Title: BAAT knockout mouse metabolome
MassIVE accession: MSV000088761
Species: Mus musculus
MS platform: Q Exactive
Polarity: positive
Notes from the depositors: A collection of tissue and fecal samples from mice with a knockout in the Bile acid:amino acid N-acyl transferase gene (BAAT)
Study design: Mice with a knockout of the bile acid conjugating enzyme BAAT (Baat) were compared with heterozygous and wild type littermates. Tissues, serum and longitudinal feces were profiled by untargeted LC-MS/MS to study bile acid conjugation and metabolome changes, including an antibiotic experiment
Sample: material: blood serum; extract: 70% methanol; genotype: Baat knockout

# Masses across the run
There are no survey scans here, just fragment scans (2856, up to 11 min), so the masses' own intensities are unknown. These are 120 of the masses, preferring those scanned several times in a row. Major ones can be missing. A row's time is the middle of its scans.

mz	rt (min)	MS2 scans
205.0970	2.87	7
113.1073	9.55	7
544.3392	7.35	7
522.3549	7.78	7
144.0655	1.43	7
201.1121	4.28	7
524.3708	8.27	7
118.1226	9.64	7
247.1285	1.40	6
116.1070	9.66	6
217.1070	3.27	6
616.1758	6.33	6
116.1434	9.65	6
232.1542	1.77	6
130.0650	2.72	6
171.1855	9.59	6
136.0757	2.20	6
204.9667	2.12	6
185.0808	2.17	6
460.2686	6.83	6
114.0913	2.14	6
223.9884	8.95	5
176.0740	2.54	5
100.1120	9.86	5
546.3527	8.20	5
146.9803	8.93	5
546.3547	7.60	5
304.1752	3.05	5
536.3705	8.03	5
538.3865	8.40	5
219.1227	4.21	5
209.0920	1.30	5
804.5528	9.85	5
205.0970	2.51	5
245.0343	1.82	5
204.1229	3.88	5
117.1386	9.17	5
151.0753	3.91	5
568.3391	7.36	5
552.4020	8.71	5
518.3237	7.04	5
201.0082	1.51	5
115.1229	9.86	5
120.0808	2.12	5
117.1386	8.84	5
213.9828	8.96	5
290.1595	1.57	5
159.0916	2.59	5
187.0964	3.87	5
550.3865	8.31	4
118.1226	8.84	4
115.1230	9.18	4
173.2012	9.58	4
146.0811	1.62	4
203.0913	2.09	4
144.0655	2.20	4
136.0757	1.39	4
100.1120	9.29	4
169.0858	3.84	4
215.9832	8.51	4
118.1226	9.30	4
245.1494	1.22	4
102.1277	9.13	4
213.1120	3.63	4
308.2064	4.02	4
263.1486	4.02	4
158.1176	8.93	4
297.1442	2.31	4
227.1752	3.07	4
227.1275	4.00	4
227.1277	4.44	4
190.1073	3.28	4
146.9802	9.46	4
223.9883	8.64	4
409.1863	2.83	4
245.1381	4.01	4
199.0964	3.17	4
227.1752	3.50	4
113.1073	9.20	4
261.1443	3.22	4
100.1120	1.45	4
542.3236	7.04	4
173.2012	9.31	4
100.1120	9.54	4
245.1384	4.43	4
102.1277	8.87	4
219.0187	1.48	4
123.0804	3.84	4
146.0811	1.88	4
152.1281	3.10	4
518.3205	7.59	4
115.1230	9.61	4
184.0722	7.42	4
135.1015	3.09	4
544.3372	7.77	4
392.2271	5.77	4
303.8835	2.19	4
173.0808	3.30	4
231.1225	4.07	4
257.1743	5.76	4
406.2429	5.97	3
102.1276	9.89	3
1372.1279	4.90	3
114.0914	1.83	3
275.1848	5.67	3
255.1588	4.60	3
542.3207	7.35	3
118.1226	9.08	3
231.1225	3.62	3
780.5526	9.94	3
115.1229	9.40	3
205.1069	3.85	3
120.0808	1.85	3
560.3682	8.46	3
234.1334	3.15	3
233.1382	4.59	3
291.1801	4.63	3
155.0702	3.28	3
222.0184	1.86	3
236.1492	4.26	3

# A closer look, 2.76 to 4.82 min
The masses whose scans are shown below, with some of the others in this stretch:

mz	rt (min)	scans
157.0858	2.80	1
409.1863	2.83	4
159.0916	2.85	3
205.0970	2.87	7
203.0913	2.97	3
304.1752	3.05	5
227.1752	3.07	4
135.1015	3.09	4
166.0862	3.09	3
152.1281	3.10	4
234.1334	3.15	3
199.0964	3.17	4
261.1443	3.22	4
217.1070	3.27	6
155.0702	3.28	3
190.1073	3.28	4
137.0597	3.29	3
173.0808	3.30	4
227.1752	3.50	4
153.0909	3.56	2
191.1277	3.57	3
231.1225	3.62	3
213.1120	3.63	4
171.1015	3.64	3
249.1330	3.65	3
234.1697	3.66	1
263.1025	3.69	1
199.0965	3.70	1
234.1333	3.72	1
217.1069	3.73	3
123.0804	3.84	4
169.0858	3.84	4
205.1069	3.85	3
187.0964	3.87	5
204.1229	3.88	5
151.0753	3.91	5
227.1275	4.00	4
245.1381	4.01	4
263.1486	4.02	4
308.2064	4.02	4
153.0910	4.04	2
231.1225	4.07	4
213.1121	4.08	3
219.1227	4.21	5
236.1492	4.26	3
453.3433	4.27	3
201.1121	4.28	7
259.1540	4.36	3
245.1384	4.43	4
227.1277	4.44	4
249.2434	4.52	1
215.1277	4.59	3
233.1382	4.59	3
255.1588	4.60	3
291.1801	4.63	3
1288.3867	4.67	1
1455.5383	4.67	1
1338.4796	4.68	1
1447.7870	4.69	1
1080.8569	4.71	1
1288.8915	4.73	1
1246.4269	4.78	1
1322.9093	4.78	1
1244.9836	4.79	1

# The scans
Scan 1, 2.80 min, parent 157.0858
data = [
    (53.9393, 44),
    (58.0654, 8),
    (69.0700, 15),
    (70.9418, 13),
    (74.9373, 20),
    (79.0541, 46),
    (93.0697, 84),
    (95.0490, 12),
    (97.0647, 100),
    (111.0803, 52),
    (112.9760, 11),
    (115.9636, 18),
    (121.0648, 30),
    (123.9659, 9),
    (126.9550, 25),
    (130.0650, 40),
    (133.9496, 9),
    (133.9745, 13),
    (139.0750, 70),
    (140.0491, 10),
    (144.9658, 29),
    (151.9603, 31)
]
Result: Likely formula C8H12O3 ([M+H]+, ion C8H13O3+). A better scan would help confirm this.
Peak formulas, by exact mass:
- 69.0700: C5H9+ (loss of C3H4O3)
- 79.0541: C6H7+ (loss of C2H6O3)
- 93.0697: C7H9+ (loss of CH2O2 + H2O)
- 95.0490: C6H7O+ (loss of C2H6O2)
- 97.0647: C6H9O+ (loss of C2H4O2)
- 111.0803: C7H11O+ (loss of CH2O2)
- 121.0648: C8H9O+ (loss of 2 H2O)
- 139.0750: C8H11O2+ (loss of H2O)

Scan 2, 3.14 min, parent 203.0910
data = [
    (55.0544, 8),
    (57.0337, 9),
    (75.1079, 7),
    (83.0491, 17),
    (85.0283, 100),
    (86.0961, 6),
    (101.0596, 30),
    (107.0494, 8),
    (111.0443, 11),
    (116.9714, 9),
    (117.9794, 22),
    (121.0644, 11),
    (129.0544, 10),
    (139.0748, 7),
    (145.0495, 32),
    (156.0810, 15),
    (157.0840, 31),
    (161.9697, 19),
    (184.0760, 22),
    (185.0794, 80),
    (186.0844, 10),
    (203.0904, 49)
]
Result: Ion formula probably C9H15O5+.
Peak formulas, by exact mass:
- 55.0544: C4H7+
- 57.0337: C3H5O+
- 83.0491: C5H7O+
- 85.0283: C4H5O2+
- 101.0596: C5H9O2+
- 107.0494: C7H7O+
- 111.0443: C6H7O2+ (loss of C3H8O3)
- 121.0644: C8H9O+
- 129.0544: C6H9O3+ (loss of C3H6O2)
- 139.0748: C8H11O2+ (loss of CH2O2 + H2O)
- 145.0495: C6H9O4+ (loss of C3H6O)
- 203.0904: C9H15O5+ (precursor)

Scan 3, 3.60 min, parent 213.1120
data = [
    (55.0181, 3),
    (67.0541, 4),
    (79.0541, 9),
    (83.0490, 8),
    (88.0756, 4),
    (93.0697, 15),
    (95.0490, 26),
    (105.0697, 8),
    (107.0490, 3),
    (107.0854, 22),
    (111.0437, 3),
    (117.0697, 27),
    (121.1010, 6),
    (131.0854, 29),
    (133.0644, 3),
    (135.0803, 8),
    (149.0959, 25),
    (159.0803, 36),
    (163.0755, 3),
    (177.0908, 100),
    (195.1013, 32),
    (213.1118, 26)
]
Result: The ion is C11H17O4+.
Peak formulas, by exact mass:
- 67.0541: C5H7+
- 79.0541: C6H7+
- 83.0490: C5H7O+
- 93.0697: C7H9+
- 95.0490: C6H7O+
- 105.0697: C8H9+
- 107.0854: C8H11+
- 117.0697: C9H9+
- 121.1010: C9H13+ (loss of C2H4O4)
- 131.0854: C10H11+
- 135.0803: C9H11O+ (loss of C2H6O3)
- 149.0959: C10H13O+ (loss of CH2O2 + H2O)
- 159.0803: C11H11O+ (loss of 3 H2O)
- 177.0908: C11H13O2+ (loss of 2 H2O)
- 195.1013: C11H15O3+ (loss of H2O)
- 213.1118: C11H17O4+ (precursor)

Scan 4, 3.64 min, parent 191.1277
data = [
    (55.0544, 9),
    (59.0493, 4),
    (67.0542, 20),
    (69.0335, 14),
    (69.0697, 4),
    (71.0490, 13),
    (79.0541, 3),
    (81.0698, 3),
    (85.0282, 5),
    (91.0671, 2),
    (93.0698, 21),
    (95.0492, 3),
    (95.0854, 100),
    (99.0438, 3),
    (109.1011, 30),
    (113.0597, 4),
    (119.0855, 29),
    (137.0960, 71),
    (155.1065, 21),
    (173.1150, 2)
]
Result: Likely formula C9H18O4 ([M+H]+, ion C9H19O4+).
Peak formulas, by exact mass:
- 55.0544: C4H7+
- 59.0493: C3H7O+
- 67.0542: C5H7+
- 69.0335: C4H5O+
- 71.0490: C4H7O+
- 85.0282: C4H5O2+
- 93.0698: C7H9+
- 95.0854: C7H11+
- 109.1011: C8H13+
- 119.0855: C9H11+
- 137.0960: C9H13O+ (loss of 3 H2O)
- 155.1065: C9H15O2+ (loss of 2 H2O)

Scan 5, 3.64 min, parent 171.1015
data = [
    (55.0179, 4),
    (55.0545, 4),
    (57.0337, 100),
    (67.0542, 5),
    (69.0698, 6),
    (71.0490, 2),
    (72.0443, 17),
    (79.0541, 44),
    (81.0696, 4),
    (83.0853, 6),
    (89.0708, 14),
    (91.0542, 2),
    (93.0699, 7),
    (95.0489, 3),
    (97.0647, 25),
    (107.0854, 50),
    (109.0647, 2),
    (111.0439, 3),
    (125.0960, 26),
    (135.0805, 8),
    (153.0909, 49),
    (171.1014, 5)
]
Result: The ion is C9H15O3+.
Peak formulas, by exact mass:
- 55.0545: C4H7+
- 57.0337: C3H5O+
- 67.0542: C5H7+
- 69.0698: C5H9+
- 79.0541: C6H7+ (loss of C3H8O3)
- 81.0696: C6H9+ (loss of C3H6O3)
- 83.0853: C6H11+ (loss of C3H4O3)
- 93.0699: C7H9+ (loss of C2H6O3)
- 97.0647: C6H9O+ (loss of C3H6O2)
- 107.0854: C8H11+ (loss of CH2O2 + H2O)
- 125.0960: C8H13O+ (loss of CH2O2)
- 135.0805: C9H11O+ (loss of 2 H2O)
- 153.0909: C9H13O2+ (loss of H2O)
- 171.1014: C9H15O3+ (precursor)

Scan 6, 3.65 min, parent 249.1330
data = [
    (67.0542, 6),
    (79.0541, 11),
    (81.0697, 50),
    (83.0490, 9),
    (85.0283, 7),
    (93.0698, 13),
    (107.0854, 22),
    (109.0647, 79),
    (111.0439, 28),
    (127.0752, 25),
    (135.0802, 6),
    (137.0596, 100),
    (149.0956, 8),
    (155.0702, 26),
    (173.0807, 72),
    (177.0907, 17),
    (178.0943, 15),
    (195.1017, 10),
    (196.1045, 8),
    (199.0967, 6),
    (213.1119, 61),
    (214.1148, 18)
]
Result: Likely formula C11H20O6 ([M+H]+, ion C11H21O6+).
Peak formulas, by exact mass:
- 67.0542: C5H7+
- 79.0541: C6H7+
- 81.0697: C6H9+
- 83.0490: C5H7O+
- 85.0283: C4H5O2+
- 93.0698: C7H9+
- 107.0854: C8H11+
- 109.0647: C7H9O+
- 111.0439: C6H7O2+
- 127.0752: C7H11O2+
- 135.0802: C9H11O+
- 137.0596: C8H9O2+
- 149.0956: C10H13O+
- 155.0702: C8H11O3+
- 173.0807: C8H13O4+ (loss of C3H8O2)
- 177.0907: C11H13O2+
- 195.1017: C11H15O3+ (loss of 3 H2O)
- 199.0967: C10H15O4+
- 213.1119: C11H17O4+ (loss of 2 H2O)

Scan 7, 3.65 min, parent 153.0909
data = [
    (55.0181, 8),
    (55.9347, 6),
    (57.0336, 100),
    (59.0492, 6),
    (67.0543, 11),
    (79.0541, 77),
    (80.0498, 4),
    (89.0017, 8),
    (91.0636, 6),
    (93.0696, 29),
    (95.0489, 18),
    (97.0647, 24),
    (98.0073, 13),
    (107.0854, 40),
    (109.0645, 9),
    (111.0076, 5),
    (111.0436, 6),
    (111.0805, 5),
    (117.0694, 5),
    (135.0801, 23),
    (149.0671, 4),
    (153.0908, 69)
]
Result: The ion is C9H13O2+.
Peak formulas, by exact mass:
- 55.0181: C3H3O+ (loss of C6H10O)
- 57.0336: C3H5O+ (loss of C6H8O)
- 59.0492: C3H7O+ (loss of C6H6O)
- 67.0543: C5H7+ (loss of C4H6O2)
- 79.0541: C6H7+ (loss of C3H6O2)
- 93.0696: C7H9+ (loss of C2H4O2)
- 95.0489: C6H7O+ (loss of C3H6O)
- 97.0647: C6H9O+ (loss of C3H4O)
- 107.0854: C8H11+ (loss of CH2O2)
- 109.0645: C7H9O+ (loss of C2H4O)
- 111.0436: C6H7O2+ (loss of C3H6)
- 111.0805: C7H11O+ (loss of C2H2O)
- 117.0694: C9H9+ (loss of 2 H2O)
- 135.0801: C9H11O+ (loss of H2O)
- 153.0908: C9H13O2+ (precursor)

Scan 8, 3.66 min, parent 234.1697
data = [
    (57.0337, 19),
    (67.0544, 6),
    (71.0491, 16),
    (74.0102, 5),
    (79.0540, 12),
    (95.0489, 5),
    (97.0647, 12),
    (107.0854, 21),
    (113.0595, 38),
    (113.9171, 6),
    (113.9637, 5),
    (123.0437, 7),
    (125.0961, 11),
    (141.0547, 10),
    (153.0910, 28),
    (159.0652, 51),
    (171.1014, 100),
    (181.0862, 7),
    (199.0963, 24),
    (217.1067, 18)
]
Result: Likely formula C11H20O4 ([M+NH4]+, ion C11H24NO4+).
Peak formulas, by exact mass:
- 57.0337: C3H5O+
- 67.0544: C5H7+
- 71.0491: C4H7O+
- 79.0540: C6H7+
- 95.0489: C6H7O+
- 97.0647: C6H9O+
- 107.0854: C8H11+
- 113.0595: C6H9O2+
- 123.0437: C7H7O2+
- 125.0961: C8H13O+
- 153.0910: C9H13O2+
- 171.1014: C9H15O3+

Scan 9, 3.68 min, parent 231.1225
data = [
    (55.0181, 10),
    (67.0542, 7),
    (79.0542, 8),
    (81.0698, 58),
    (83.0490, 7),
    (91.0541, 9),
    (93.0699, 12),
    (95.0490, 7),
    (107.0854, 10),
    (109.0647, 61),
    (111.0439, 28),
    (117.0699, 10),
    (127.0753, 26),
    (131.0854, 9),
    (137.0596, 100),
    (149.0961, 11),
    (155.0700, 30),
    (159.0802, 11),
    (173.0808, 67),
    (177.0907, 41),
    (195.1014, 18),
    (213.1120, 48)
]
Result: Comes out with scan 6, and together they fit one molecule, C11H20O6, as [M+H]+ there and [M+H-H2O]+ here. That would make the ion C11H19O5+.
Peak formulas, by exact mass:
- 55.0181: C3H3O+
- 67.0542: C5H7+
- 79.0542: C6H7+
- 81.0698: C6H9+
- 83.0490: C5H7O+
- 91.0541: C7H7+
- 93.0699: C7H9+
- 95.0490: C6H7O+
- 107.0854: C8H11+
- 109.0647: C7H9O+
- 111.0439: C6H7O2+
- 117.0699: C9H9+
- 127.0753: C7H11O2+
- 131.0854: C10H11+
- 137.0596: C8H9O2+
- 149.0961: C10H13O+
- 155.0700: C8H11O3+ (loss of C3H8O2)
- 159.0802: C11H11O+
- 173.0808: C8H13O4+ (loss of C3H6O)
- 177.0907: C11H13O2+ (loss of 3 H2O)
- 195.1014: C11H15O3+ (loss of 2 H2O)
- 213.1120: C11H17O4+ (loss of H2O)

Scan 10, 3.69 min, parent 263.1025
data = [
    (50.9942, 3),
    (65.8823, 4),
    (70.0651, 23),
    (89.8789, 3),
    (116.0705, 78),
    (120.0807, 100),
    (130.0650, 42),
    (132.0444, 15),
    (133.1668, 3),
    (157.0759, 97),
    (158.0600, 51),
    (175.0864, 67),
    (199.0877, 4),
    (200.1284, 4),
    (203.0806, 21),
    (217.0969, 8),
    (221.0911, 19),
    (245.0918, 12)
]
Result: Likely formula C13H14N2O4 ([M+H]+, ion C13H15N2O4+).
Peak formulas, by exact mass:
- 70.0651: C4H8N+
- 116.0705: C5H10NO2+
- 120.0807: C8H10N+
- 130.0650: C9H8N+
- 132.0444: C8H6NO+
- 157.0759: C10H9N2+
- 158.0600: C10H8NO+
- 175.0864: C10H11N2O+ (loss of C3H4O3)
- 203.0806: C11H11N2O2+ (loss of C2H4O2)
- 217.0969: C12H13N2O2+ (loss of CH2O2)
- 221.0911: C11H13N2O3+ (loss of C2H2O)
- 245.0918: C13H13N2O3+ (loss of H2O)
Ranked candidates for C13H14N2O4 [M+H]+:
- CC(=O)N1C(C(=O)O)CC2(O)c3ccccc3NC12 0.16
- none of these 0.84

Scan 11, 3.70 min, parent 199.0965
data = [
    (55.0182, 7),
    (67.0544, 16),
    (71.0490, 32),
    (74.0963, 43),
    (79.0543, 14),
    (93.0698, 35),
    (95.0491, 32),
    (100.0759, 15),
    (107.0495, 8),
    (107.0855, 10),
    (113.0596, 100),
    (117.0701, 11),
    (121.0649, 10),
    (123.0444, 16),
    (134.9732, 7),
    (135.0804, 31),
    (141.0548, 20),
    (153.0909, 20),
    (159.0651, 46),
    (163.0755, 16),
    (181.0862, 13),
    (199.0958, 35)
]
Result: The ion is C10H15O4+.
Peak formulas, by exact mass:
- 55.0182: C3H3O+
- 67.0544: C5H7+
- 71.0490: C4H7O+
- 79.0543: C6H7+
- 93.0698: C7H9+
- 95.0491: C6H7O+
- 107.0495: C7H7O+ (loss of C3H8O3)
- 107.0855: C8H11+ (loss of C2H4O4)
- 113.0596: C6H9O2+ (loss of C4H6O2)
- 117.0701: C9H9+
- 121.0649: C8H9O+ (loss of C2H6O3)
- 123.0444: C7H7O2+ (loss of C3H8O2)
- 135.0804: C9H11O+ (loss of CH2O2 + H2O)
- 141.0548: C7H9O3+ (loss of C3H6O)
- 153.0909: C9H13O2+ (loss of CH2O2)
- 159.0651: C7H11O4+ (loss of C3H4)
- 163.0755: C10H11O2+ (loss of 2 H2O)
- 181.0862: C10H13O3+ (loss of H2O)
- 199.0958: C10H15O4+ (precursor)

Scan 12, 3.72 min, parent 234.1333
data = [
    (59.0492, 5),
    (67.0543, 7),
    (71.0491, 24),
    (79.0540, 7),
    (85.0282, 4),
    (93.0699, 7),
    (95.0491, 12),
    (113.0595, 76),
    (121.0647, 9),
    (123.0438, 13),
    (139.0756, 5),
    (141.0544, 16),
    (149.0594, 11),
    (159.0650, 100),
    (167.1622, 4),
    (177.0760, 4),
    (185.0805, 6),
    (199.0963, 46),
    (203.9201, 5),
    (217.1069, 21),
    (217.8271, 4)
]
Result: The ion is C10H20NO5+.
Peak formulas, by exact mass:
- 59.0492: C3H7O+
- 67.0543: C5H7+
- 71.0491: C4H7O+
- 79.0540: C6H7+
- 85.0282: C4H5O2+
- 93.0699: C7H9+
- 95.0491: C6H7O+
- 113.0595: C6H9O2+
- 121.0647: C8H9O+
- 123.0438: C7H7O2+
- 139.0756: C8H11O2+
- 141.0544: C7H9O3+
- 149.0594: C9H9O2+
- 159.0650: C7H11O4+ (loss of C3H9NO)
- 177.0760: C7H13O5+ (loss of C3H7N)
- 185.0805: C9H13O4+
- 199.0963: C10H15O4+ (loss of H2O + NH3)
- 217.1069: C10H17O5+ (loss of NH3)

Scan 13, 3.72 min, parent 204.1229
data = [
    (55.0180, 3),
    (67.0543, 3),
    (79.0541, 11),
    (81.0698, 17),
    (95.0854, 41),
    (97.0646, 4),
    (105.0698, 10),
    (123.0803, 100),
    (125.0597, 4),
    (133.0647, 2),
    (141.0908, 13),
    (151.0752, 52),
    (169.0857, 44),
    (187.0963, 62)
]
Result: The ion is C9H18NO4+.
Peak formulas, by exact mass:
- 79.0541: C6H7+
- 81.0698: C6H9+
- 95.0854: C7H11+
- 105.0698: C8H9+
- 123.0803: C8H11O+
- 141.0908: C8H13O2+ (loss of CH5NO2)
- 151.0752: C9H11O2+ (loss of 2 H2O + NH3)
- 169.0857: C9H13O3+ (loss of H2O + NH3)
- 187.0963: C9H15O4+ (loss of NH3)

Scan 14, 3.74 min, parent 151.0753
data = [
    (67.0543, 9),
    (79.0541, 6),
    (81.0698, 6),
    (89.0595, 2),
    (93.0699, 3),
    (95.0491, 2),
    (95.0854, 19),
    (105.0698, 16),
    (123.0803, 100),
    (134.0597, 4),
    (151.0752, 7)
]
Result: The ion is C9H11O2+.
Peak formulas, by exact mass:
- 67.0543: C5H7+ (loss of C4H4O2)
- 79.0541: C6H7+ (loss of C3H4O2)
- 81.0698: C6H9+ (loss of C3H2O2)
- 95.0854: C7H11+ (loss of C2O2)
- 105.0698: C8H9+ (loss of CH2O2)
- 123.0803: C8H11O+ (loss of CO)
- 151.0752: C9H11O2+ (precursor)

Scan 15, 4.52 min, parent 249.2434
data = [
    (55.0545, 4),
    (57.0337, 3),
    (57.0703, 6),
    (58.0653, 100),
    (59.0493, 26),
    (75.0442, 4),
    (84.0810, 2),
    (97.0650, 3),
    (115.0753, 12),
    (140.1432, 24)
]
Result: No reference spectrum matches. No confident formula.

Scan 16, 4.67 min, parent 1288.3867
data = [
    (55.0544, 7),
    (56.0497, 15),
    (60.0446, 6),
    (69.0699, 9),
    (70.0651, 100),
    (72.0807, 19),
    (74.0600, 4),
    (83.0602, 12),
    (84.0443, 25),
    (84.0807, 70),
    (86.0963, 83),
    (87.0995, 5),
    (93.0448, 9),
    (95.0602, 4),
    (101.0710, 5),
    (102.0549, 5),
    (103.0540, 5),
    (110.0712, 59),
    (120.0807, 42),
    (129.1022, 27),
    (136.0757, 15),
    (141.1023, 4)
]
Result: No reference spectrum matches. No confident formula. By mass alone: 136.0757 C8H10NO+, 129.1022 C6H13N2O+, 120.0807 C8H10N+, 110.0712 C5H8N3+, 103.0540 C8H7+, 101.0710 C4H9N2O+, 93.0448 C5H5N2+, 86.0963 C5H12N+, 84.0807 C5H10N+, 84.0443 C4H6NO+, 83.0602 C4H7N2+, 72.0807 C4H10N+, 70.0651 C4H8N+, 69.0699 C5H9+, 60.0446 C2H6NO+, 56.0497 C3H6N+, 55.0544 C4H7+.

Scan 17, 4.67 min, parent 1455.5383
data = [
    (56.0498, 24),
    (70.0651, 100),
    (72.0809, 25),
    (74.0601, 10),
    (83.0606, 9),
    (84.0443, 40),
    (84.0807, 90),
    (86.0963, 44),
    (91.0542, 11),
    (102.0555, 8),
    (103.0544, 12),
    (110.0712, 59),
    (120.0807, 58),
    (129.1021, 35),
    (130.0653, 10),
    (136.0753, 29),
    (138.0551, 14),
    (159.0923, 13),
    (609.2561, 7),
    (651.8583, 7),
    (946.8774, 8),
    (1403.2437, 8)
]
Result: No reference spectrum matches. No confident formula. By mass alone: 138.0551 C7H8NO2+, 136.0753 C8H10NO+, 130.0653 C9H8N+, 129.1021 C6H13N2O+, 120.0807 C8H10N+, 110.0712 C5H8N3+, 103.0544 C8H7+, 91.0542 C7H7+, 86.0963 C5H12N+, 84.0807 C5H10N+, 84.0443 C4H6NO+, 83.0606 C4H7N2+, 74.0601 C3H8NO+, 72.0809 C4H10N+, 70.0651 C4H8N+, 56.0498 C3H6N+.

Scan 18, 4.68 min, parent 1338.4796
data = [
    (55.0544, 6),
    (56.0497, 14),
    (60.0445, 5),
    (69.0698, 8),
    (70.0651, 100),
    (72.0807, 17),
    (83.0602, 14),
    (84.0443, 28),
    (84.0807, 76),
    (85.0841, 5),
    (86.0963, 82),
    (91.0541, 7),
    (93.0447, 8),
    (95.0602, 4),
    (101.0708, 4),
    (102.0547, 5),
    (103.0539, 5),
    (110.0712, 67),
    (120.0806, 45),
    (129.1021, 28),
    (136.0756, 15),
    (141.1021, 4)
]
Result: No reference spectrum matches. No confident formula. By mass alone: 136.0756 C8H10NO+, 129.1021 C6H13N2O+, 120.0806 C8H10N+, 110.0712 C5H8N3+, 103.0539 C8H7+, 102.0547 C4H8NO2+, 93.0447 C5H5N2+, 91.0541 C7H7+, 86.0963 C5H12N+, 84.0807 C5H10N+, 84.0443 C4H6NO+, 83.0602 C4H7N2+, 72.0807 C4H10N+, 70.0651 C4H8N+, 69.0698 C5H9+, 56.0497 C3H6N+, 55.0544 C4H7+.

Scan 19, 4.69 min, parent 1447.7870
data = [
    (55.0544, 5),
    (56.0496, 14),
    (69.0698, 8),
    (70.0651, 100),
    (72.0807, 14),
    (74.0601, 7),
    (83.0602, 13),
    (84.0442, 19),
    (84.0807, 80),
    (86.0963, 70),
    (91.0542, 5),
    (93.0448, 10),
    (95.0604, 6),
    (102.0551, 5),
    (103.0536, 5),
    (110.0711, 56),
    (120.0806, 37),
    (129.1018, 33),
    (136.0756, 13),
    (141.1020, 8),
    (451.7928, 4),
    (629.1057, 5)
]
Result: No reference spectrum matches. No confident formula. By mass alone: 141.1020 C7H13N2O+, 136.0756 C8H10NO+, 129.1018 C6H13N2O+, 120.0806 C8H10N+, 110.0711 C5H8N3+, 95.0604 C5H7N2+, 93.0448 C5H5N2+, 86.0963 C5H12N+, 84.0807 C5H10N+, 84.0442 C4H6NO+, 83.0602 C4H7N2+, 74.0601 C3H8NO+, 72.0807 C4H10N+, 70.0651 C4H8N+, 69.0698 C5H9+, 56.0496 C3H6N+, 55.0544 C4H7+.

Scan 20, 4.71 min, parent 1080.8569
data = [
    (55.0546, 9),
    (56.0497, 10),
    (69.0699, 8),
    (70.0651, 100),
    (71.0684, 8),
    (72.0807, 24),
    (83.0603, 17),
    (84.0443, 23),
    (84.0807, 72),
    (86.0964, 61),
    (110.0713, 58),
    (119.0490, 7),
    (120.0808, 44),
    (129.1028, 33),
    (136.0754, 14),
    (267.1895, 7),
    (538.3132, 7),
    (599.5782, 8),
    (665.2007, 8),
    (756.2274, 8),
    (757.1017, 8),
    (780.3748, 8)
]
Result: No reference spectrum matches. No confident formula. By mass alone: 136.0754 C8H10NO+, 120.0808 C8H10N+, 110.0713 C5H8N3+, 86.0964 C5H12N+, 84.0807 C5H10N+, 84.0443 C4H6NO+, 83.0603 C4H7N2+, 72.0807 C4H10N+, 70.0651 C4H8N+, 69.0699 C5H9+, 56.0497 C3H6N+, 55.0546 C4H7+.

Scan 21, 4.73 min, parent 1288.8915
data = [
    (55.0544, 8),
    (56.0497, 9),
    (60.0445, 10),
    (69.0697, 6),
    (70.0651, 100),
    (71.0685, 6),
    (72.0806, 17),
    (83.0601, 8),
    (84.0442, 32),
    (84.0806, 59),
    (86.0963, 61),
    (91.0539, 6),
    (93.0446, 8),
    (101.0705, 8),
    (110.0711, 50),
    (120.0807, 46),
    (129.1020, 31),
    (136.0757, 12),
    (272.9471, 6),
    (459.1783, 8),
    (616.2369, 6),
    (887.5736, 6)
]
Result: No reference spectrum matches. No confident formula. By mass alone: 136.0757 C8H10NO+, 129.1020 C6H13N2O+, 120.0807 C8H10N+, 110.0711 C5H8N3+, 101.0705 C4H9N2O+, 93.0446 C5H5N2+, 91.0539 C7H7+, 86.0963 C5H12N+, 84.0806 C5H10N+, 84.0442 C4H6NO+, 83.0601 C4H7N2+, 72.0806 C4H10N+, 70.0651 C4H8N+, 69.0697 C5H9+, 60.0445 C2H6NO+, 56.0497 C3H6N+, 55.0544 C4H7+.

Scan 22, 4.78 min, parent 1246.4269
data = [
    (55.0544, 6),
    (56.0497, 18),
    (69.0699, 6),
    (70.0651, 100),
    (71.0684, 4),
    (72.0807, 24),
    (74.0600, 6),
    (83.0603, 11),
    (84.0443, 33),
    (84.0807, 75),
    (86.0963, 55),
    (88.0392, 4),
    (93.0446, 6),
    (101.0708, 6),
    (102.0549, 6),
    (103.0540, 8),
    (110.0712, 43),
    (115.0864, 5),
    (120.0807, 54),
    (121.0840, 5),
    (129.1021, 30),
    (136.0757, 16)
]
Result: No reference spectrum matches. No confident formula. By mass alone: 136.0757 C8H10NO+, 129.1021 C6H13N2O+, 120.0807 C8H10N+, 115.0864 C5H11N2O+, 110.0712 C5H8N3+, 103.0540 C8H7+, 102.0549 C4H8NO2+, 101.0708 C4H9N2O+, 93.0446 C5H5N2+, 86.0963 C5H12N+, 84.0807 C5H10N+, 84.0443 C4H6NO+, 83.0603 C4H7N2+, 74.0600 C3H8NO+, 72.0807 C4H10N+, 70.0651 C4H8N+, 69.0699 C5H9+, 56.0497 C3H6N+, 55.0544 C4H7+.

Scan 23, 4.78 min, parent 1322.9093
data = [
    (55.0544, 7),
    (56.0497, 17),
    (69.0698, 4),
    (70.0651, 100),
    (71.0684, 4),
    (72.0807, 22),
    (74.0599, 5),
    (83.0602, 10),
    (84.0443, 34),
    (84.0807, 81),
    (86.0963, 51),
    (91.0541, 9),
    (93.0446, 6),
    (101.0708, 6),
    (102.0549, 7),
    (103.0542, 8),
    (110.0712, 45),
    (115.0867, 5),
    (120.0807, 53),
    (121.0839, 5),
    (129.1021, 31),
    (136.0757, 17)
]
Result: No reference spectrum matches. No confident formula. By mass alone: 136.0757 C8H10NO+, 129.1021 C6H13N2O+, 120.0807 C8H10N+, 110.0712 C5H8N3+, 103.0542 C8H7+, 102.0549 C4H8NO2+, 101.0708 C4H9N2O+, 93.0446 C5H5N2+, 91.0541 C7H7+, 86.0963 C5H12N+, 84.0807 C5H10N+, 84.0443 C4H6NO+, 83.0602 C4H7N2+, 72.0807 C4H10N+, 70.0651 C4H8N+, 56.0497 C3H6N+, 55.0544 C4H7+.

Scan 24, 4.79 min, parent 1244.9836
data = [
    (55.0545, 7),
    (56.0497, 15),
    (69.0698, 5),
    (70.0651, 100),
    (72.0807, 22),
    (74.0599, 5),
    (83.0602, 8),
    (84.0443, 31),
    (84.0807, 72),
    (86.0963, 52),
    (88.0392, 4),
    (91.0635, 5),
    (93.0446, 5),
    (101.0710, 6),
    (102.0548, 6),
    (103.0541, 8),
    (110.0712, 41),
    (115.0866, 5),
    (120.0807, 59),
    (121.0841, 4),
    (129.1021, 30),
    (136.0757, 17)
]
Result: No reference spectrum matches. No confident formula. By mass alone: 136.0757 C8H10NO+, 129.1021 C6H13N2O+, 120.0807 C8H10N+, 110.0712 C5H8N3+, 103.0541 C8H7+, 102.0548 C4H8NO2+, 101.0710 C4H9N2O+, 93.0446 C5H5N2+, 86.0963 C5H12N+, 84.0807 C5H10N+, 84.0443 C4H6NO+, 83.0602 C4H7N2+, 74.0599 C3H8NO+, 72.0807 C4H10N+, 70.0651 C4H8N+, 56.0497 C3H6N+, 55.0545 C4H7+.

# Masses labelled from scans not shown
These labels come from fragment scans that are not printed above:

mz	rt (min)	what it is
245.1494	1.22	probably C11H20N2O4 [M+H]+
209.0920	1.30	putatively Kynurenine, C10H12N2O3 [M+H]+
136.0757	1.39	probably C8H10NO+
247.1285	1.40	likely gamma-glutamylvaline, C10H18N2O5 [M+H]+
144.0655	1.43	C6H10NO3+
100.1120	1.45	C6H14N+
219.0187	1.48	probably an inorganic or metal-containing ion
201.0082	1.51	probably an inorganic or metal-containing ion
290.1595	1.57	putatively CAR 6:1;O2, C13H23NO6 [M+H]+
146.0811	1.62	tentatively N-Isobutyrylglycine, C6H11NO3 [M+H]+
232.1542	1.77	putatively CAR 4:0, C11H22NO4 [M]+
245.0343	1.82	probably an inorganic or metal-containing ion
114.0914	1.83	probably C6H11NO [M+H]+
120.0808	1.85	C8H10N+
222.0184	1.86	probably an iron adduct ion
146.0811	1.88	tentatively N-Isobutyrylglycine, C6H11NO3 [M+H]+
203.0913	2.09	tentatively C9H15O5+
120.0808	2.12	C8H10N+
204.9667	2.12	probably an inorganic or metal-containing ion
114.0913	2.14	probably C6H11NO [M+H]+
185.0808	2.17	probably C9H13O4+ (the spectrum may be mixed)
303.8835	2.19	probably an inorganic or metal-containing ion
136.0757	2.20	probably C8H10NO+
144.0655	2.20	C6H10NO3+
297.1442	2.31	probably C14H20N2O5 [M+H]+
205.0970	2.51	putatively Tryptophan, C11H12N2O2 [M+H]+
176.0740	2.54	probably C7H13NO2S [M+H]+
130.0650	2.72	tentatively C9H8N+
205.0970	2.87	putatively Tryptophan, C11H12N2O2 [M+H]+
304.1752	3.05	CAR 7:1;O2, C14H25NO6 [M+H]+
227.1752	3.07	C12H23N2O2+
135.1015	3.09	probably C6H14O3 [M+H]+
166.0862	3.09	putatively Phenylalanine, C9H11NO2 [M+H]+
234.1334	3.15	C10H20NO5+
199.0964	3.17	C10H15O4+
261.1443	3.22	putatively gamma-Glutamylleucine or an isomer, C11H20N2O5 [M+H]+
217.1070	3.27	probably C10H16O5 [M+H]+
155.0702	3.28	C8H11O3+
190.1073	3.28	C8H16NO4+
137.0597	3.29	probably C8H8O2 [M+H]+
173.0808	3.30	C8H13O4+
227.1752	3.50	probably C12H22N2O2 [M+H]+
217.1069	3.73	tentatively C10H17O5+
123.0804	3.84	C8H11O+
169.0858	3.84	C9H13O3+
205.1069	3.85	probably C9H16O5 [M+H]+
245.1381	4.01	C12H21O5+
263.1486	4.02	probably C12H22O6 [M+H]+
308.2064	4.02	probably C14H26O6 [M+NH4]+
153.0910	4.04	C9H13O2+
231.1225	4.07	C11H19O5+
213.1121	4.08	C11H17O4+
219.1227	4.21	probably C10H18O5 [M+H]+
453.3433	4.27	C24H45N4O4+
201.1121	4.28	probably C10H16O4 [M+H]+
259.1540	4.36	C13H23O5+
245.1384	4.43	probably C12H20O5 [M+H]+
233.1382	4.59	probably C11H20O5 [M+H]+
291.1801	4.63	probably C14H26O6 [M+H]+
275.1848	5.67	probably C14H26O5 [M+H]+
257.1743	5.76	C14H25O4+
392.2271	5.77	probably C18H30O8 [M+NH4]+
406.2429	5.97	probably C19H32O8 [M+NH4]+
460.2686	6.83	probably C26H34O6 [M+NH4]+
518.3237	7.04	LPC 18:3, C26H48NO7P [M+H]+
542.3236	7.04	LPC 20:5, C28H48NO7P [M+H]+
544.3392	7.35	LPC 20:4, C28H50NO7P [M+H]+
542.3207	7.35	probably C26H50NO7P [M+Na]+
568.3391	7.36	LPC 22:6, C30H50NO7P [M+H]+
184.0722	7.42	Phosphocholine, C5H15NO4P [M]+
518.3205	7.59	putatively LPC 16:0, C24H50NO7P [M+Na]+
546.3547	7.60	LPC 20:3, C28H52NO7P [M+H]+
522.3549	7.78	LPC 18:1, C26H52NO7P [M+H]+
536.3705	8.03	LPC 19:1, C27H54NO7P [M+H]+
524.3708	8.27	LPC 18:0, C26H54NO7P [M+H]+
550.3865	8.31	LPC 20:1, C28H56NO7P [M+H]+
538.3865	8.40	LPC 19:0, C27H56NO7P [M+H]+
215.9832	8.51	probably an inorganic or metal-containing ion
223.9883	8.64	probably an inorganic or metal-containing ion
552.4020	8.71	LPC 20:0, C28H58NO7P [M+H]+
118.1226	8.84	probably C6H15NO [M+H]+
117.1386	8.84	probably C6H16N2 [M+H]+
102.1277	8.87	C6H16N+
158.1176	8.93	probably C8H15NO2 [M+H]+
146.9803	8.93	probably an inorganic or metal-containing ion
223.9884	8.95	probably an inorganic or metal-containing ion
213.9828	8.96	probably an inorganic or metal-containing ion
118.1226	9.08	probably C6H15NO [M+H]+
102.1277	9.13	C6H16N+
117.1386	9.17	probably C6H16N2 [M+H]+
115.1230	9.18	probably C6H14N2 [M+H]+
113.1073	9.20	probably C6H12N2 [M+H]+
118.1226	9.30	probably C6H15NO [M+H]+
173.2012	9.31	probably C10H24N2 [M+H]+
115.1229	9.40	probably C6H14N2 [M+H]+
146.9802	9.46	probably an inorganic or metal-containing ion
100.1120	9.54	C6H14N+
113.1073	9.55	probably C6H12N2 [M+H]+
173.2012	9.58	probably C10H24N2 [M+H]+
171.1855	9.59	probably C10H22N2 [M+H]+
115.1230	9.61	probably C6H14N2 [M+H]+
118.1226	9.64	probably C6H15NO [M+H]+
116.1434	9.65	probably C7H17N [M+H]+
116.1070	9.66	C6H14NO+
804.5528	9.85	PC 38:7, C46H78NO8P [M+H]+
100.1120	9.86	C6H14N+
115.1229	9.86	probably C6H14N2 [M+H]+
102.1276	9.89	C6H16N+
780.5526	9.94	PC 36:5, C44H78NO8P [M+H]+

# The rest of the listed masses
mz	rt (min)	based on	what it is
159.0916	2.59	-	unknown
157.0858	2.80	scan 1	probably C8H12O3 [M+H]+
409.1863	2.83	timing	probably [2M+H]+ of the molecule that gives 205.0970 (putatively Tryptophan)
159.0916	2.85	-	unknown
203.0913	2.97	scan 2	tentatively C9H15O5+
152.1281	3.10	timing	probably [M+NH4]+ of the molecule that gives 135.1015 (C6H14O3)
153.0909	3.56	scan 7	C9H13O2+
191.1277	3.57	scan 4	probably C9H18O4 [M+H]+
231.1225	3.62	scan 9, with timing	probably [M+H-H2O]+ of the molecule that gives 249.1330 (C11H20O6)
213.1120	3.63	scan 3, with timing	probably [M+H-2H2O]+ of the molecule that gives 249.1330 (C11H20O6)
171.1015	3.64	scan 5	C9H15O3+
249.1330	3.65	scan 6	probably C11H20O6 [M+H]+
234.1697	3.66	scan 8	probably C11H20O4 [M+NH4]+
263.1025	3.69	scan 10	probably C13H14N2O4 [M+H]+
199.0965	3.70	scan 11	C10H15O4+
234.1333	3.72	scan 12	C10H20NO5+
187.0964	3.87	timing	probably [M+H-H2O]+ of the molecule that gives 205.1069 (C9H16O5)
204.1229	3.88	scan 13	C9H18NO4+
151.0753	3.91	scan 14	C9H11O2+
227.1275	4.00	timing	probably [M+H-2H2O]+ of the molecule that gives 263.1486 (C12H22O6)
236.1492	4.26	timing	probably [M+NH4]+ of the molecule that gives 219.1227 (C10H18O5)
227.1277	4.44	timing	probably [M+H-H2O]+ of the molecule that gives 245.1384 (C12H20O5)
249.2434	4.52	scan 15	unknown
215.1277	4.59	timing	probably [M+H-H2O]+ of the molecule that gives 233.1382 (C11H20O5)
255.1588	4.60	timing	probably [M+H-2H2O]+ of the molecule that gives 291.1801 (C14H26O6)
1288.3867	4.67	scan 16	unknown
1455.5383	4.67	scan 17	unknown
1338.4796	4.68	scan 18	unknown
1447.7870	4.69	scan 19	unknown
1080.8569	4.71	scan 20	unknown
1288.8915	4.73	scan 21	unknown
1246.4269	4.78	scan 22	unknown
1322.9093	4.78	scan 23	unknown
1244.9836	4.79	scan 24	unknown
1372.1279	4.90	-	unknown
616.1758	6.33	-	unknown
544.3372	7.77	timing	probably [M+Na]+ of the molecule that gives 522.3549 (LPC 18:1)
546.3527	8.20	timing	probably [M+Na]+ of the molecule that gives 524.3708 (LPC 18:0)
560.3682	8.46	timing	probably [M+Na]+ of the molecule that gives 538.3865 (LPC 19:0)
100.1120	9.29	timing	probably [M+H-H2O]+ of the molecule that gives 118.1226 (C6H15NO)

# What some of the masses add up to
- At 2.87 min, 2 masses probably come from one molecule, putatively Tryptophan (C11H12N2O2): 205.0970 [M+H]+ and 409.1863 [2M+H]+.
- At 3.09 min, 2 masses probably come from one molecule, C6H14O3: 135.1015 [M+H]+ and 152.1281 [M+NH4]+.
- At 3.65 min, 3 masses probably come from one molecule, C11H20O6: 249.1330 [M+H]+, 231.1225 [M+H-H2O]+ and 213.1120 [M+H-2H2O]+.
- At 3.85 min, 2 masses probably come from one molecule, C9H16O5: 205.1069 [M+H]+ and 187.0964 [M+H-H2O]+.
- At 4.02 min, 2 masses probably come from one molecule, C12H22O6: 263.1486 [M+H]+ and 227.1275 [M+H-2H2O]+.
- At 4.21 min, 2 masses probably come from one molecule, C10H18O5: 219.1227 [M+H]+ and 236.1492 [M+NH4]+.
- At 4.43 min, 2 masses probably come from one molecule, C12H20O5: 245.1384 [M+H]+ and 227.1277 [M+H-H2O]+.
- At 4.59 min, 2 masses probably come from one molecule, C11H20O5: 233.1382 [M+H]+ and 215.1277 [M+H-H2O]+.
- At 4.63 min, 2 masses probably come from one molecule, C14H26O6: 291.1801 [M+H]+ and 255.1588 [M+H-2H2O]+.
- At 7.78 min, 2 masses probably come from one molecule, LPC 18:1 (C26H52NO7P): 522.3549 [M+H]+ and 544.3372 [M+Na]+.
- At 8.27 min, 2 masses probably come from one molecule, LPC 18:0 (C26H54NO7P): 524.3708 [M+H]+ and 546.3527 [M+Na]+.
- At 8.40 min, 2 masses probably come from one molecule, LPC 19:0 (C27H56NO7P): 538.3865 [M+H]+ and 560.3682 [M+Na]+.
- At 9.30 min, 2 masses probably come from one molecule, C6H15NO: 118.1226 [M+H]+ and 100.1120 [M+H-H2O]+.